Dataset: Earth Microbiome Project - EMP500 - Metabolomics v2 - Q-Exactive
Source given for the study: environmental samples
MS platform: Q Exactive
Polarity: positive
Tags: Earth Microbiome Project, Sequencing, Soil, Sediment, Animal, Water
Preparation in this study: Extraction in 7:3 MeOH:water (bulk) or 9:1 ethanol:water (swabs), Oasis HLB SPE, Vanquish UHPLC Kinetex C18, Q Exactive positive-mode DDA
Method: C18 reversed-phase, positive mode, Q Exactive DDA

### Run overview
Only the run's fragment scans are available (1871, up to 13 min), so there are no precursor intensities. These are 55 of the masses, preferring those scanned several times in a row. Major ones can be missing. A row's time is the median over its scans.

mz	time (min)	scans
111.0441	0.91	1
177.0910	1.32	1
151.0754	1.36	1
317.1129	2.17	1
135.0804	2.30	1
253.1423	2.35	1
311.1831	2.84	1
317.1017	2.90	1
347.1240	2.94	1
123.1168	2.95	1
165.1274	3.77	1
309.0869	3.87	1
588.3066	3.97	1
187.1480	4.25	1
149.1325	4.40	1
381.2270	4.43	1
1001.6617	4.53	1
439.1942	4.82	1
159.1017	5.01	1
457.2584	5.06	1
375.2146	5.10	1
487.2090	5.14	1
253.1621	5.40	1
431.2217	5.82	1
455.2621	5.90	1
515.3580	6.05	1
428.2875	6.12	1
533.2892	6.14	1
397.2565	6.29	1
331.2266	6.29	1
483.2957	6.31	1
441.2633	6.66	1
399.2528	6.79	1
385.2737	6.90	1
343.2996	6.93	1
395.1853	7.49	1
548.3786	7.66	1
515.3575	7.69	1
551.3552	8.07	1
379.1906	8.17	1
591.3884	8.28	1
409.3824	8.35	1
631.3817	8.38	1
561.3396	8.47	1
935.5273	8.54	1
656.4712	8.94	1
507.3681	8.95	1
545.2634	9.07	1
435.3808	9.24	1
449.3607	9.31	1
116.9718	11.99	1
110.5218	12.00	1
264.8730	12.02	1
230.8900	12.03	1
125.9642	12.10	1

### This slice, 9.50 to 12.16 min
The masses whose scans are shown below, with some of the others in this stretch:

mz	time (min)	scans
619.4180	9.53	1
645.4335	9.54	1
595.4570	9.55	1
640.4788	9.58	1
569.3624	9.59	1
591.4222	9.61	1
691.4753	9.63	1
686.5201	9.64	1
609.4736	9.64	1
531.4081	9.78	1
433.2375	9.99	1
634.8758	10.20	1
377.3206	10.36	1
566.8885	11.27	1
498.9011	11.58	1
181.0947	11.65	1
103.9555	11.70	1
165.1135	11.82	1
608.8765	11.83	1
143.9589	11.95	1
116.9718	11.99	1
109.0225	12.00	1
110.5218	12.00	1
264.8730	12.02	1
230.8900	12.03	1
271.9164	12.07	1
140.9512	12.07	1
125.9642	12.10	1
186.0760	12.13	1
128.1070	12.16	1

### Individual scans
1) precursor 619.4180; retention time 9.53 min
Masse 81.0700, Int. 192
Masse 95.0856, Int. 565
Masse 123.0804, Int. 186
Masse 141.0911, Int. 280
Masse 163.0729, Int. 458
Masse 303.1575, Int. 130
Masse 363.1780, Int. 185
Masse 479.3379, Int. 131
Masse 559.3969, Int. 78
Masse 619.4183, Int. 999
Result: C34H60NaO8+; most likely C34H60O8 as [M+Na]+. No structure assigned.
Annotated peaks:
619.4183: precursor
559.3969: C32H56NaO6+
479.3379: C28H47O6+
363.1780: C18H28NaO6+
303.1575: C16H24NaO4+
163.0729: C8H12NaO2+
141.0911: C8H13O2+
123.0804: C8H11O+
95.0856: C7H11+
81.0700: C6H9+

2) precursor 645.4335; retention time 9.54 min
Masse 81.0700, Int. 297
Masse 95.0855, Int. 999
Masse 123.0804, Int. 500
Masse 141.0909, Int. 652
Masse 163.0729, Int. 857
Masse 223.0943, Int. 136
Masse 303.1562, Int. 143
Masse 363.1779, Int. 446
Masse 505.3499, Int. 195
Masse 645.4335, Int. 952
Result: C36H62NaO8+; most likely C36H62O8 as [M+Na]+. No structure assigned.
Annotated peaks:
645.4335: precursor
505.3499: C28H50NaO6+
363.1779: C18H28NaO6+
303.1562: C16H24NaO4+
223.0943: C10H16NaO4+
163.0729: C8H12NaO2+
141.0909: C8H13O2+
123.0804: C8H11O+
95.0855: C7H11+
81.0700: C6H9+

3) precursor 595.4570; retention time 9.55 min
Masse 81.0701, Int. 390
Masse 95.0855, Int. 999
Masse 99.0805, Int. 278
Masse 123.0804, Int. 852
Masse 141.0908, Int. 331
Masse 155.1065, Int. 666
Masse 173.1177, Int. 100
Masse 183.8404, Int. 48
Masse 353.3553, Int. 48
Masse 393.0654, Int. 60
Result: Best formula C35H62O7 as [M+H]+; not identified further.
Annotated peaks:
173.1177: C9H17O3+
155.1065: C9H15O2+
141.0908: C8H13O2+
123.0804: C8H11O+
99.0805: C6H11O+
95.0855: C7H11+
81.0701: C6H9+

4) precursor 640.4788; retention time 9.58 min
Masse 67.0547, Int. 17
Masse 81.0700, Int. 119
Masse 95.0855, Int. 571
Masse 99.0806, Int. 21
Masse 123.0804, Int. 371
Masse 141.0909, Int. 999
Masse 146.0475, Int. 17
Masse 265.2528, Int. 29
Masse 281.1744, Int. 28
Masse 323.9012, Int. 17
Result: Comes out with scan 2, and together they fit one molecule, C36H62O8, as [M+Na]+ there and [M+NH4]+ here. That would make the ion C36H66NO8+.
Structure candidates for C36H62O8 [M+NH4]+, most likely first:
0.13 CCCCCCCCC=CC=C(C)C1OC(=O)CC(OC(C)OCC)CC(OC(C)OCC)C(C)C(OC(C)=O)C=CC1C
0.08 CCCCCCCCC=CC=C(C)C1OC(=O)CC(OCCOCC)CCC(C)(OCCOCC)C(OC(C)=O)C=CC1C
0.08 CCCCCCCCC=CC=C(C)C1OC(=O)CC(OC(C)OCC)CCC(C)(OC(C)OCC)C(OC(C)=O)C=CC1C
0.71 other
Annotated peaks:
141.0909: C8H13O2+
123.0804: C8H11O+
95.0855: C7H11+
81.0700: C6H9+

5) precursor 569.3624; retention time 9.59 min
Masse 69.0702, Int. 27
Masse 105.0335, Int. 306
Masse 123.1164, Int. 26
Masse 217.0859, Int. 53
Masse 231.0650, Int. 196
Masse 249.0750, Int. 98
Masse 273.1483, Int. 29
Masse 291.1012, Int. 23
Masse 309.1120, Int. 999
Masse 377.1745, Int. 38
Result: Ion formula C38H49O4+; adduct and structure open.
Annotated peaks:
309.1120: C19H17O4+
231.0650: C13H11O4+
217.0859: C13H13O3+
105.0335: C7H5O+

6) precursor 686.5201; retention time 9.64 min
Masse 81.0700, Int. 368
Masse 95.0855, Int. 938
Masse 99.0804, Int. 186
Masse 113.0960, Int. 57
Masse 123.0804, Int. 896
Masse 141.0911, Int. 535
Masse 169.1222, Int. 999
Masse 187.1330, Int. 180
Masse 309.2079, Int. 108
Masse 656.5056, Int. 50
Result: Candidate ion formulas, none certain: C38H72NO9+, score 0.84. The first would be C38H71NO9 as [M+H]+. Assuming C38H72NO9+: fragments: 187.1330 C10H19O3+, 169.1222 C10H17O2+, 141.0911 C8H13O2+, 123.0804 C8H11O+, 113.0960 C7H13O+, 99.0804 C6H11O+, 95.0855 C7H11+, 81.0700 C6H9+.

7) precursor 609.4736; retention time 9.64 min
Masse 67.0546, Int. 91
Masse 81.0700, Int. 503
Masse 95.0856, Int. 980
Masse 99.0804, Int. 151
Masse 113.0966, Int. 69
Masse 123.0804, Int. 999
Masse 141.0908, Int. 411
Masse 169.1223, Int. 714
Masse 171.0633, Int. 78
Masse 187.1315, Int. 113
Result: Candidate ion formulas, none certain: C36H65O7+, score 0.52. The first would be C36H64O7 as [M+H]+. Assuming C36H65O7+: peaks explained: 169.1223 C10H17O2+, 141.0908 C8H13O2+, 123.0804 C8H11O+, 113.0966 C7H13O+, 99.0804 C6H11O+, 95.0856 C7H11+, 81.0700 C6H9+, 67.0546 C5H7+.

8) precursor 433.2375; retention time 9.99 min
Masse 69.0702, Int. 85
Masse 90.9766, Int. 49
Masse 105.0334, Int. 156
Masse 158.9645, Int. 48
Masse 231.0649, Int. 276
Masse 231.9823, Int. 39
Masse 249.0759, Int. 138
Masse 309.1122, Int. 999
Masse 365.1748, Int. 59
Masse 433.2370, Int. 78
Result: C28H33O4+; most likely C28H32O4 as [M+H]+. No structure assigned. Class: Benzene and substituted derivatives.
Structure candidates for C28H32O4 [M+H]+, most likely first:
0.04 C=C(C)C(CC=C(C)C)Cc1c(O)c2c(c(C(=O)c3ccccc3)c1O)OC(C)(C)C=C2 (in silico)
0.04 CC(C)=CCCC(C)=CCc1c(O)c2c(c(C(=O)c3ccccc3)c1O)OC(C)(C)C=C2 (in silico)
0.03 CC(C)=CCCC(C)=CCc1c(O)c(C(=O)c2ccccc2)c(O)c2c1OC(C)(C)C=C2 (in silico)
0.89 other
Annotated peaks:
433.2370: precursor
365.1748: C23H25O4+
309.1122: C19H17O4+
231.0649: C13H11O4+
105.0334: C7H5O+
69.0702: C5H9+

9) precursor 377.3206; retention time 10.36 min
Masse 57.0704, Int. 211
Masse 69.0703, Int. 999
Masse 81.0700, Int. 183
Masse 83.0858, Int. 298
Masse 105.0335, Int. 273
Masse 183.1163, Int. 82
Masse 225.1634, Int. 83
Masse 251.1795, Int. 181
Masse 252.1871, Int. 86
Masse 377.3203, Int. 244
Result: C28H41+; most likely C28H44O2 as [M+H-2H2O]+. No structure assigned. Class: Steroids and steroid derivatives.
Structure candidates for C28H44O2 [M+H-2H2O]+, most likely first:
0.10 5,6-Epoxyergosterol, CC(C)C(C)C=CC(C)C1CCC2C3=CC4OC45CC(O)CCC5(C)C3CCC21C
0.04 CC(C)C(C)C=CC(C)C1CCC2C3=CCC4(O)CC(O)CCC4(C)C3=CCC21C (in silico)
0.04 CC(C)C(C)C=CC(C)C1CCC2C3=CC(O)C4=CC(O)CCC4(C)C3CCC21C (in silico)
0.82 other
Annotated peaks:
377.3203: precursor
251.1795: C19H23+
225.1634: C17H21+
183.1163: C14H15+
83.0858: C6H11+
81.0700: C6H9+
69.0703: C5H9+
57.0704: C4H9+

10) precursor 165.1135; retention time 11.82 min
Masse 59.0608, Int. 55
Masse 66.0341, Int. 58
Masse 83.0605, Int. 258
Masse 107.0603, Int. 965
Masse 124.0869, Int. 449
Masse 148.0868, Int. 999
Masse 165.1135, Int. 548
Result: Ion formula C8H13N4+; adduct and structure open.
Annotated peaks:
165.1135: precursor
148.0868: C8H10N3+
124.0869: C6H10N3+
107.0603: C6H7N2+
83.0605: C4H7N2+
66.0341: C4H4N+
59.0608: C2H7N2+

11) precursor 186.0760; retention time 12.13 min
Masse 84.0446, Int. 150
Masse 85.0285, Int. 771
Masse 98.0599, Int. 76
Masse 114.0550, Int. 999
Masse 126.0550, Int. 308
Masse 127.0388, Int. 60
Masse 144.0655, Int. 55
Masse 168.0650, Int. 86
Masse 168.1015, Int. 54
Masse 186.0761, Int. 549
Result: Ion formula C8H12NO4+; adduct and structure open.
Annotated peaks:
186.0761: precursor
168.0650: C8H10NO3+
144.0655: C6H10NO3+
127.0388: C6H7O3+
126.0550: C6H8NO2+
114.0550: C5H8NO2+
98.0599: C5H8NO+
85.0285: C4H5O2+
84.0446: C4H6NO+

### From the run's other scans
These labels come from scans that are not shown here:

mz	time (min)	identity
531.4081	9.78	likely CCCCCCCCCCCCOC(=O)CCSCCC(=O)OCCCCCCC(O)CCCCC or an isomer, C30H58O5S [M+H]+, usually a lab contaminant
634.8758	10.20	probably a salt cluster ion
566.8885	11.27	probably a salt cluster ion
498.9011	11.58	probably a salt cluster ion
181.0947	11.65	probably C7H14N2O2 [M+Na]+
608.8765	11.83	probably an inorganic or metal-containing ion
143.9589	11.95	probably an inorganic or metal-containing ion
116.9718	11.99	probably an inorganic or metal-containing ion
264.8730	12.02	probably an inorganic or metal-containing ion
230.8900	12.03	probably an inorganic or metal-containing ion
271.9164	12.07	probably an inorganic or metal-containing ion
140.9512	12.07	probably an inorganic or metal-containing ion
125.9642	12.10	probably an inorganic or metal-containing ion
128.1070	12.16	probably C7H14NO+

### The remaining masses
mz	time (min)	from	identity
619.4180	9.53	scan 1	probably C34H60O8 [M+Na]+
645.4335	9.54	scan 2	probably C36H62O8 [M+Na]+
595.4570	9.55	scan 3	probably C35H62O7 [M+H]+
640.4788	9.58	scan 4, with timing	probably [M+NH4]+ of the molecule that gives 645.4335 (C36H62O8)
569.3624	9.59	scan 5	C38H49O4+
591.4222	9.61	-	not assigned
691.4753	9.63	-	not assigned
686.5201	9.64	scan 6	not assigned
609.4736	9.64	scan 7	not assigned
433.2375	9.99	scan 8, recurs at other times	probably C28H32O4 [M+H]+ (perhaps background, or a peak's tail)
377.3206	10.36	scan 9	probably C28H44O2 [M+H-2H2O]+
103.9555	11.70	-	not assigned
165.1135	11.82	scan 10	C8H13N4+
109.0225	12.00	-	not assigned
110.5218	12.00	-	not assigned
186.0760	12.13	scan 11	C8H12NO4+

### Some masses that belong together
- At 9.54 min, 2 masses probably come from one molecule, C36H62O8: 645.4335 [M+Na]+ and 640.4788 [M+NH4]+.